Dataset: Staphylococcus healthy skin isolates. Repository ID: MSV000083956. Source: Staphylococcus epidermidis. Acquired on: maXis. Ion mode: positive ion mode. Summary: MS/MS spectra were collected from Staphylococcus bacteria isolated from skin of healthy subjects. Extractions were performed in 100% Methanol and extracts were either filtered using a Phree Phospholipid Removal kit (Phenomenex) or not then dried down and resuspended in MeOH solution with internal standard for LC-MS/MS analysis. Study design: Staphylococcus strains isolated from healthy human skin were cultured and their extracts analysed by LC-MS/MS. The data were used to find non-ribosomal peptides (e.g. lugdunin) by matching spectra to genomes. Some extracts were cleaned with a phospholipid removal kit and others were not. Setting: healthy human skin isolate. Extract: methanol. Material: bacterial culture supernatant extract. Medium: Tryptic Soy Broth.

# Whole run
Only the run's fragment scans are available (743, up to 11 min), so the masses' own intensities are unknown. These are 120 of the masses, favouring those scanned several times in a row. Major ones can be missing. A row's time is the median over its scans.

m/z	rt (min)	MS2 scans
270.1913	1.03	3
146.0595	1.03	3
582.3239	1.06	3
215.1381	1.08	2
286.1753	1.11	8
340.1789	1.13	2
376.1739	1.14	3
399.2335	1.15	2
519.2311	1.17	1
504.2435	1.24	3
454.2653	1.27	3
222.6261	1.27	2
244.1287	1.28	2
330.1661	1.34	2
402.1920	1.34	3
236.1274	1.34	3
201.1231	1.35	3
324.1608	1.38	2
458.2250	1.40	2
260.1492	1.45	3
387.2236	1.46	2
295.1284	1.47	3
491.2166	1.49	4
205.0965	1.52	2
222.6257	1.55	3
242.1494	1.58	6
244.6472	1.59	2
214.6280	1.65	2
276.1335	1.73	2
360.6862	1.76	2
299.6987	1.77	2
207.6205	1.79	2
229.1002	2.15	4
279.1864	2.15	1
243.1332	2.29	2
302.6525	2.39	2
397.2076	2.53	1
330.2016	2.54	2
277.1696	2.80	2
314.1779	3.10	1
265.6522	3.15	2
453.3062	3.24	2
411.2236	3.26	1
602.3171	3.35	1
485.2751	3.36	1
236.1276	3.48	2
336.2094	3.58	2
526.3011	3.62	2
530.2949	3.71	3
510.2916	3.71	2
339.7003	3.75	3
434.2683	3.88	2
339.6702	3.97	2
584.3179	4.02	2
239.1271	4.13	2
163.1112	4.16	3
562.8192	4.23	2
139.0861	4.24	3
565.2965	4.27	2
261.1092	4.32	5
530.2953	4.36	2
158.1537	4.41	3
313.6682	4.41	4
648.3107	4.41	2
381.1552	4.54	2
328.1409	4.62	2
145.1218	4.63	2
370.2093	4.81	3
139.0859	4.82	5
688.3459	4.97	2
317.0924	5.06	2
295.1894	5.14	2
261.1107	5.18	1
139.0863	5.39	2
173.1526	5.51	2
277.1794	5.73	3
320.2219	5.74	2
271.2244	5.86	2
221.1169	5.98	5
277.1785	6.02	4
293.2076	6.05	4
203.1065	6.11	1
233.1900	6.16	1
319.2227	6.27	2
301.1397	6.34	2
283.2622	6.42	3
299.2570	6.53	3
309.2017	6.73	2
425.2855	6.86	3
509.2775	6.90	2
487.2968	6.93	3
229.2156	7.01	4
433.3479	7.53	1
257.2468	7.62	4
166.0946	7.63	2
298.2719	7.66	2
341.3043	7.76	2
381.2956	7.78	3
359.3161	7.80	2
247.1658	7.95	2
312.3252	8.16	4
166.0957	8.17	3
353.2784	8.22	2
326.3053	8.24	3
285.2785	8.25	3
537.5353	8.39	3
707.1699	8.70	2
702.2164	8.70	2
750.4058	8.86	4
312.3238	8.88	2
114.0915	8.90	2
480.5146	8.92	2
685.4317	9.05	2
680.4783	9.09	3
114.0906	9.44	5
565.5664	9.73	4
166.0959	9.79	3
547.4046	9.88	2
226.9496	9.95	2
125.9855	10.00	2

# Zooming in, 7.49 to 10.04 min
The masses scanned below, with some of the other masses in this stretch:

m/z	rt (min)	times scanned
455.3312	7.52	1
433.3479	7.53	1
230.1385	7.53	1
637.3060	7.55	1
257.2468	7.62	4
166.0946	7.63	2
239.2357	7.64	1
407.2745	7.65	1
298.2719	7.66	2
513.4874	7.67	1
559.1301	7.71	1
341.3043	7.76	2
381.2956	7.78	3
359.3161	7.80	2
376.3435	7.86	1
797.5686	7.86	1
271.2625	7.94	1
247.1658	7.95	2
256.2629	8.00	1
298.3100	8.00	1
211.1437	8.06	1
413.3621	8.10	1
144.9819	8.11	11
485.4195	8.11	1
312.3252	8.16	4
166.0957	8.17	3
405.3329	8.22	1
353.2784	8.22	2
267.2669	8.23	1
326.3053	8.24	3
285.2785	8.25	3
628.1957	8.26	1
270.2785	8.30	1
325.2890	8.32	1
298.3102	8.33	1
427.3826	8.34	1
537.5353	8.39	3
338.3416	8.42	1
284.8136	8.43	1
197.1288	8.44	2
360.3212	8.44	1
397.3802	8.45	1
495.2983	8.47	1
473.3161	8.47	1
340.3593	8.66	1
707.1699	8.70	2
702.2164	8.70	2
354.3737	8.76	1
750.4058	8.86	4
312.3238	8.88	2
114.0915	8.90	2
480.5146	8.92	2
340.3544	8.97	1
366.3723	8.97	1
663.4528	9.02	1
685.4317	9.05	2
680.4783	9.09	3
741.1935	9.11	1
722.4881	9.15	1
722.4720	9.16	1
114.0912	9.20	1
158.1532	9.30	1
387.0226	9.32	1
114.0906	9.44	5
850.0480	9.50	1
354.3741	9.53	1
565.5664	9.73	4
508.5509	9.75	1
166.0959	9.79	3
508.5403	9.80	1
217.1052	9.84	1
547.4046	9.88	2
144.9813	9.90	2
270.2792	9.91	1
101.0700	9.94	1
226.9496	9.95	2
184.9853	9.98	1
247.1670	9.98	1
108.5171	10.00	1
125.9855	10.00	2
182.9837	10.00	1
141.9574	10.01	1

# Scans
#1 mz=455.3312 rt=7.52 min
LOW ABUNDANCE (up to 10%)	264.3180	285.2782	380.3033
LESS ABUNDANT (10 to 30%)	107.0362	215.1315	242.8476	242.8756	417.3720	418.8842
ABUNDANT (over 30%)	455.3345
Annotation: Ion formula probably C24H48NaO6+. Another ion of the same compound would help confirm this.

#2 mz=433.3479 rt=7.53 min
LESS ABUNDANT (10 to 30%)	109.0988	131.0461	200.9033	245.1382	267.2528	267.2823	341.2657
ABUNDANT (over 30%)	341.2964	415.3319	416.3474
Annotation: Ion formula probably C24H49O6+. A better scan would help confirm this.

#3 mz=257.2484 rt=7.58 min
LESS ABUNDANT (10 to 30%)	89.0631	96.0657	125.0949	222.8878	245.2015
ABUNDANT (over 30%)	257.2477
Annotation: Composition C16H33O2+; not identified further. A better scan would help confirm this.

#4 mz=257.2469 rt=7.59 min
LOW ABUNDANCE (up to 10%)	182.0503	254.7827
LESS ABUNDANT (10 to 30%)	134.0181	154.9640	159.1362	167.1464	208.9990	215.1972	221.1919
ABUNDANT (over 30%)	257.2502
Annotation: Composition C16H33O2+; not identified further. A better scan would help confirm this.

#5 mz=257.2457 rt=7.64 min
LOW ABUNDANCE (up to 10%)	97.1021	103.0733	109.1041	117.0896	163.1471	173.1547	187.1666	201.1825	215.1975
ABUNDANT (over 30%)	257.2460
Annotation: Ion formula probably C16H33O2+.

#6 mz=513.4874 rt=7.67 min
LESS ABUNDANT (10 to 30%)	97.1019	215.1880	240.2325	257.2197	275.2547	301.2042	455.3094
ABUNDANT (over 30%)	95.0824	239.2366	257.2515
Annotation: Ion formula probably C32H65O4+. Much of the strong signal is not assigned to this ion.

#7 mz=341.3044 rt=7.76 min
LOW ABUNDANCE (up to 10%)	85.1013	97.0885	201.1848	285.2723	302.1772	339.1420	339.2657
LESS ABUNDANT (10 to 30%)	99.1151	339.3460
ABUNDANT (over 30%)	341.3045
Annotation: Ion formula probably C21H41O3+. A better scan would help confirm this.

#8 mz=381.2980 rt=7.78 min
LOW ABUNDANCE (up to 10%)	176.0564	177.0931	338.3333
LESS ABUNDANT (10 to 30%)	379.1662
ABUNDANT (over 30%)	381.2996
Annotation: Ion formula probably C21H42NaO4+. Another ion of the same compound would help confirm this.

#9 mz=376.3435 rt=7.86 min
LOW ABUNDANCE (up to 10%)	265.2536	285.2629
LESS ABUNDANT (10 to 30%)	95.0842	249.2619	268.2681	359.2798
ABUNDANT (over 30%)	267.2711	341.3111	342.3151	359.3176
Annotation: Ion formula probably C21H46NO4+. A better scan would help confirm this.

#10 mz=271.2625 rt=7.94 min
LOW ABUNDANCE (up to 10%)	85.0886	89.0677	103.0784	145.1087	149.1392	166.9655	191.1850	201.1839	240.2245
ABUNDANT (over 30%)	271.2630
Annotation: Ion formula probably C17H35O2+.

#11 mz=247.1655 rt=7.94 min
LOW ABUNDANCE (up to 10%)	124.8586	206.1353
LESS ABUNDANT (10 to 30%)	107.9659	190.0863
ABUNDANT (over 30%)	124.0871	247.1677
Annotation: Composition C12H19N6+; not identified further. A better scan would help confirm this.
Annotated peaks:
- 247.1677: precursor
- 124.0871: C6H10N3+ (loss of C6H9N3)

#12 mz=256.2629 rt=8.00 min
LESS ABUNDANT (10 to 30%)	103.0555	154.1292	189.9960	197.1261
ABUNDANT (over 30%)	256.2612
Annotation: Ion formula probably C16H34NO+.

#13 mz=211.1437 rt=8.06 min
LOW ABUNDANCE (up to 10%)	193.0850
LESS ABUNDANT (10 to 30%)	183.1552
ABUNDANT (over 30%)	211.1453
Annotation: Composition C11H19N2O2+; not identified further. A better scan would help confirm this.

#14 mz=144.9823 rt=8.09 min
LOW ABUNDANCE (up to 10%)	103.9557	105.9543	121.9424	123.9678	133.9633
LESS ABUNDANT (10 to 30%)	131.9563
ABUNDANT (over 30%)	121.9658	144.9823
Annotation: Composition C5H2N2NaS+; not identified further. A better scan would help confirm this. Much of the strong signal is not assigned to this ion.

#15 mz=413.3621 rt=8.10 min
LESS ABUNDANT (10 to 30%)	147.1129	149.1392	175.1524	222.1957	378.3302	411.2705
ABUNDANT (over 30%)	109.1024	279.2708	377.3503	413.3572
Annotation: Fragments with one fitting formula: 149.1392 C5H17N4O+, 109.1024 C8H13+.

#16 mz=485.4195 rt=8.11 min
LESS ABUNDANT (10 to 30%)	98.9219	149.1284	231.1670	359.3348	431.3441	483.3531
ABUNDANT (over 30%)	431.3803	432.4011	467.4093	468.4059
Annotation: Ion formula probably C29H57O5+. Much of the strong signal is not assigned to this ion.

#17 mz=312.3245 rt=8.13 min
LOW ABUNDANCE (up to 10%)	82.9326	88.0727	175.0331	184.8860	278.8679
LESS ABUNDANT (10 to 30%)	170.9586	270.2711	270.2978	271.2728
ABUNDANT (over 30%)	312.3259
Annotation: Ion formula probably C20H42NO+. A better scan would help confirm this.

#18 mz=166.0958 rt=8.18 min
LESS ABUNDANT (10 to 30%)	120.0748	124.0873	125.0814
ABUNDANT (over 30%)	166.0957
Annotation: Ion formula probably C8H12N3O+. A better scan would help confirm this.

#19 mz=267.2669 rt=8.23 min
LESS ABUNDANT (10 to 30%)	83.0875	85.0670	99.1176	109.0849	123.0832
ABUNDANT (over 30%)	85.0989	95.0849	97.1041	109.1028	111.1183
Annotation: Composition C18H35O+; not identified further. A better scan would help confirm this.
Annotated peaks:
- 111.1183: C8H15+ (loss of C10H20O)
- 109.1028: C8H13+ (loss of C10H22O)
- 99.1176: C7H15+ (loss of C11H20O)
- 95.0849: C7H11+ (loss of C11H24O)

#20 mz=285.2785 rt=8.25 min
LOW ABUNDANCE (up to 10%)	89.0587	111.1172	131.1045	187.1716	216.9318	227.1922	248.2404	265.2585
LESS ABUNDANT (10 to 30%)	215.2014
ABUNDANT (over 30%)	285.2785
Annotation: Composition C18H37O2+; not identified further.

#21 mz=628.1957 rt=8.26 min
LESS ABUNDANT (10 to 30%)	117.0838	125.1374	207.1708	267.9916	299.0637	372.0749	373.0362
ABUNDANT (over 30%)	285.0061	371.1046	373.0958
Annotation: Likely siloxane background ion. A better scan would help confirm this.

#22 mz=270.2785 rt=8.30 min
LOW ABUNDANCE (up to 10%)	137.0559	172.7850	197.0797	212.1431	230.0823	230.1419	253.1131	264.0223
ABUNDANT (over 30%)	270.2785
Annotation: Ion formula probably C17H36NO+. A better scan would help confirm this.

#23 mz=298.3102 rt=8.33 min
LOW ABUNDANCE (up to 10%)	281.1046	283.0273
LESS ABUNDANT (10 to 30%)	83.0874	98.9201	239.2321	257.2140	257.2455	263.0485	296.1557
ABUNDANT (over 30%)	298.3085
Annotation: Ion formula probably C19H40NO+. A better scan would help confirm this.

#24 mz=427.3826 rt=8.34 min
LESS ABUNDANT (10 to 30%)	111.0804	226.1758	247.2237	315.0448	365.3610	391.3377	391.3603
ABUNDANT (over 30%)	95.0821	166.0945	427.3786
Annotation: Mass differences fit 2 H2O to 391.3603.

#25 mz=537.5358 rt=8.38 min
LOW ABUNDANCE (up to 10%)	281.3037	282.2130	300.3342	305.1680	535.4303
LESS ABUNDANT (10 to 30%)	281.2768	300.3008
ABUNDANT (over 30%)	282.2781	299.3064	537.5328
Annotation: Tentatively N-[2-(hexadecanoylamino)ethyl]hexadecanamide, CCCCCCCCCCCCCCCC(=O)NCCNC(=O)CCCCCCCCCCCCCCC or a related isomer (C34H68N2O2, [M+H]+). A better scan would help confirm this.
Annotated peaks:
- 537.5328: precursor
- 299.3064: C18H39N2O+
- 282.2781: C18H36NO+

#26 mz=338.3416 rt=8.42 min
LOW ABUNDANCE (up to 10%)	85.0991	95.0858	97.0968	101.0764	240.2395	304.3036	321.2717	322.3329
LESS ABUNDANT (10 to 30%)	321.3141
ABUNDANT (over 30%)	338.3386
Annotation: Tentatively the lipid FA 22:1 amide (C22H43NO, [M+H]+).

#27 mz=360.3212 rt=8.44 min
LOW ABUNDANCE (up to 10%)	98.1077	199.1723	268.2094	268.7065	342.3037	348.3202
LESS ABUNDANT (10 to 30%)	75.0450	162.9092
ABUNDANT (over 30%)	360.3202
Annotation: Comes out with scan 26, and together they fit one molecule, C22H43NO, as [M+H]+ there and [M+Na]+ here. That would make the ion C22H43NNaO+.

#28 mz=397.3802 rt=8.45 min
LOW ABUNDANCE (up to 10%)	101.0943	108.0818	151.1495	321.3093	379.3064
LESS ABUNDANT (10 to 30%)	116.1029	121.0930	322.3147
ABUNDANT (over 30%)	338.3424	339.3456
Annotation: Ion formula probably C24H49N2O2+. A better scan would help confirm this.
Annotated peaks:
- 338.3424: C22H44NO+ (loss of C2H5NO)
- 151.1495: C11H19+
- 108.0818: C7H10N+
- 101.0943: C6H13O+
Candidates for C24H48N2O2 [M+H]+, with the chance of each:
- 0.08 N-(20-acetamidoicosyl)acetamide, CC(=O)NCCCCCCCCCCCCCCCCCCCCNC(C)=O
- 0.06 CCCCCCCCCCCCCCCCCC(=O)NCCCCNC(C)=O (in silico)
- 0.86 none of these

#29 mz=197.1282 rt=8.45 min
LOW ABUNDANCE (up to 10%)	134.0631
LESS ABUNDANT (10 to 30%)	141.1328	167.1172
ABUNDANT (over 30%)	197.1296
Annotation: Ion formula probably C10H17N2O2+.

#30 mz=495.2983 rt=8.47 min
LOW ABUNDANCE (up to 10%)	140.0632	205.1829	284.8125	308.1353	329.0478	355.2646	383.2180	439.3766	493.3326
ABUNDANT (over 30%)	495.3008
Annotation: Composition C29H45NaO3P+; not identified further. Another ion of the same compound would help confirm this.

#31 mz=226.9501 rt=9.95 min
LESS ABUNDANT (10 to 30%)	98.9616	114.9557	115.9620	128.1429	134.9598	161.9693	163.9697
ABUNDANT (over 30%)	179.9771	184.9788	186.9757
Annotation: Likely salt cluster ion. A better scan would help confirm this.

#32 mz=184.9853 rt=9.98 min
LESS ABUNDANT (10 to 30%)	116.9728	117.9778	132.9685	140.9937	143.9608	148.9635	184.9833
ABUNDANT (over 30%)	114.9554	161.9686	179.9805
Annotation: Likely inorganic or metal-containing ion.

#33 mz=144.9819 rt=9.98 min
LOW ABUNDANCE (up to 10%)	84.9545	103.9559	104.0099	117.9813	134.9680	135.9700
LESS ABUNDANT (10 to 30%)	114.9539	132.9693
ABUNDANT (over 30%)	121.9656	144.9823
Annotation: Ion formula probably C5H2N2NaS+. A better scan would help confirm this. Much of the strong signal is not assigned to this ion.

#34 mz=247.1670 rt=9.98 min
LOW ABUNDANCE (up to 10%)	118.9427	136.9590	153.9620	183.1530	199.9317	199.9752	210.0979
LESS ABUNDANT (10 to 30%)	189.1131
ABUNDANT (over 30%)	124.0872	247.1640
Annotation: Ion formula probably C12H19N6+. A better scan would help confirm this.
Annotated peaks:
- 247.1640: precursor
- 189.1131: C10H13N4+ (loss of C2H6N2)
- 124.0872: C6H10N3+ (loss of C6H9N3)

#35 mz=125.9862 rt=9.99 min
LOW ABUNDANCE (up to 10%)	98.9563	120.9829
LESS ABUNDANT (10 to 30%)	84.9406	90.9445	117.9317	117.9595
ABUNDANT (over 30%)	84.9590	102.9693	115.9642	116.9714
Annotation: Likely inorganic or metal-containing ion.

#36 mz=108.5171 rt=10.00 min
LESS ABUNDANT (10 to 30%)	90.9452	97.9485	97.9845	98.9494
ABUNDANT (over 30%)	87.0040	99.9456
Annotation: Likely inorganic or metal-containing ion.

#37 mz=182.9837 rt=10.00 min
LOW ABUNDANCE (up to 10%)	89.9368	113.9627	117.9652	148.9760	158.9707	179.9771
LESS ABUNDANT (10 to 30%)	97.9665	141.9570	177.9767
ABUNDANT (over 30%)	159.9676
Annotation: Likely inorganic or metal-containing ion.

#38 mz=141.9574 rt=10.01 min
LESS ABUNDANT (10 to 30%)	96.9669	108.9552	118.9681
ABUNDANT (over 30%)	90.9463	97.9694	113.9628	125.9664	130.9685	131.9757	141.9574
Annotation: Likely inorganic or metal-containing ion. A better scan would help confirm this.

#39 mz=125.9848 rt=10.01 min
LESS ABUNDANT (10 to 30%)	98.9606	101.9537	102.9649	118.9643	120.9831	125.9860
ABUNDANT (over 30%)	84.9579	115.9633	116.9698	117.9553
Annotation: Likely inorganic or metal-containing ion.

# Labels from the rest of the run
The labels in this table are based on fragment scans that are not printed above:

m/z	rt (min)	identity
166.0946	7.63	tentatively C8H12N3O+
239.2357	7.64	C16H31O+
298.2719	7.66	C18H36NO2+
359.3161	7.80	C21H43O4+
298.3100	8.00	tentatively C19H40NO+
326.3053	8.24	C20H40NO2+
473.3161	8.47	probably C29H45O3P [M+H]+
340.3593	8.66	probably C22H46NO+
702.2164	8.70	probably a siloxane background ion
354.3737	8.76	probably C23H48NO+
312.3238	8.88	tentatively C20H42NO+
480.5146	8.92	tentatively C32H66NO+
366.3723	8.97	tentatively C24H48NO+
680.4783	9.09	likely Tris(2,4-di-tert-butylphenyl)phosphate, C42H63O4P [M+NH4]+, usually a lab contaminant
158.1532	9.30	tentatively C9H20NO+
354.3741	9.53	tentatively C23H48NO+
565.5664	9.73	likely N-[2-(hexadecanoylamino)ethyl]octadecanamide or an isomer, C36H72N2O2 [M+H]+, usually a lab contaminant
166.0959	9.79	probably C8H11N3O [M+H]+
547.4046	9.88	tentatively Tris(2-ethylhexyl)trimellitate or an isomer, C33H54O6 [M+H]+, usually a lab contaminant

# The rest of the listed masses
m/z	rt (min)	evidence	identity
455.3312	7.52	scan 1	tentatively C24H48NaO6+
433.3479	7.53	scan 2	tentatively C24H49O6+
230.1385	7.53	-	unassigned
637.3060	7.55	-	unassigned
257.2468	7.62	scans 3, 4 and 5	probably C16H33O2+
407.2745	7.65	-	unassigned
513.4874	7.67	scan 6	tentatively C32H65O4+ (the spectrum may be mixed)
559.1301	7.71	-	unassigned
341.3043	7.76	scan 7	tentatively C21H41O3+
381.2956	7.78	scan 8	tentatively C21H42NaO4+
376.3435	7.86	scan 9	tentatively C21H46NO4+
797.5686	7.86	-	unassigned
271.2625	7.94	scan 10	tentatively C17H35O2+
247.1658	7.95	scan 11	probably C12H19N6+
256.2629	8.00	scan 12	tentatively C16H34NO+
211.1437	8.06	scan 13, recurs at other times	probably C11H19N2O2+ (perhaps background, or a peak's tail)
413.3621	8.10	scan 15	unassigned
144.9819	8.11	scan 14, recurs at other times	probably C5H2N2NaS+ (the spectrum may be mixed) (perhaps background, or a peak's tail)
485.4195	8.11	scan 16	tentatively C29H57O5+ (the spectrum may be mixed)
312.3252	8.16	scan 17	tentatively C20H42NO+
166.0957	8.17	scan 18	tentatively C8H12N3O+
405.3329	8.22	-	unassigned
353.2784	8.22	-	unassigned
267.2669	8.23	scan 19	probably C18H35O+
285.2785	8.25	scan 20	probably C18H37O2+
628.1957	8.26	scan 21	probably a siloxane background ion
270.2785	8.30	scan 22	tentatively C17H36NO+
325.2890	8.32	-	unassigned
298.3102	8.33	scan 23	tentatively C19H40NO+
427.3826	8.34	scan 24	unassigned
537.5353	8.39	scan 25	tentatively N-[2-(hexadecanoylamino)ethyl]hexadecanamide or an isomer, C34H68N2O2 [M+H]+, usually a lab contaminant
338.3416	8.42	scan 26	tentatively FA 22:1 amide, C22H43NO [M+H]+, usually a lab contaminant
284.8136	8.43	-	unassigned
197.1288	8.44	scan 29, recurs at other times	tentatively C10H17N2O2+ (perhaps background, or a peak's tail)
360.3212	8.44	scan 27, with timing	probably [M+Na]+ of the molecule that gives 338.3416 (tentatively FA 22:1 amide), usually a lab contaminant
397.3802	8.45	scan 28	tentatively C24H49N2O2+
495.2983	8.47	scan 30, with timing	probably [M+Na]+ of the molecule that gives 473.3161 (C29H45O3P)
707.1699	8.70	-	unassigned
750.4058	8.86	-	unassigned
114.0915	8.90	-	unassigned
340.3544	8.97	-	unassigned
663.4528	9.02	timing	probably [M+H]+ of the molecule that gives 680.4783 (likely Tris(2,4-di-tert-butylphenyl)phosphate), usually a lab contaminant
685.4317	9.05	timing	probably [M+Na]+ of the molecule that gives 680.4783 (likely Tris(2,4-di-tert-butylphenyl)phosphate), usually a lab contaminant
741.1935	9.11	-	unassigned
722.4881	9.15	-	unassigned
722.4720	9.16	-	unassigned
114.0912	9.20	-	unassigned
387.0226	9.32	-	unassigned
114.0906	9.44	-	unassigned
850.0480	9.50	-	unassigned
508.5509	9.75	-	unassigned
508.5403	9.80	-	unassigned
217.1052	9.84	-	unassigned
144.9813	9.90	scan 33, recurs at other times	tentatively C5H2N2NaS+ (the spectrum may be mixed) (perhaps background, or a peak's tail)
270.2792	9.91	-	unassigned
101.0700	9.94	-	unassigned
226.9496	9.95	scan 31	probably a salt cluster ion
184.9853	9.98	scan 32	probably an inorganic or metal-containing ion
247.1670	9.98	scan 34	tentatively C12H19N6+
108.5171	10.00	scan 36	probably an inorganic or metal-containing ion
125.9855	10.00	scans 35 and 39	probably an inorganic or metal-containing ion
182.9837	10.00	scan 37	probably an inorganic or metal-containing ion
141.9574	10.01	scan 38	probably an inorganic or metal-containing ion

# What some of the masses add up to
- At 8.42 min, 2 masses probably come from one molecule, tentatively FA 22:1 amide (C22H43NO), usually a lab contaminant: 338.3416 [M+H]+ and 360.3212 [M+Na]+.
- At 8.47 min, 2 masses probably come from one molecule, C29H45O3P: 473.3161 [M+H]+ and 495.2983 [M+Na]+.
- At 9.09 min, 3 masses probably come from one molecule, likely Tris(2,4-di-tert-butylphenyl)phosphate (C42H63O4P), usually a lab contaminant: 680.4783 [M+NH4]+, 663.4528 [M+H]+ and 685.4317 [M+Na]+.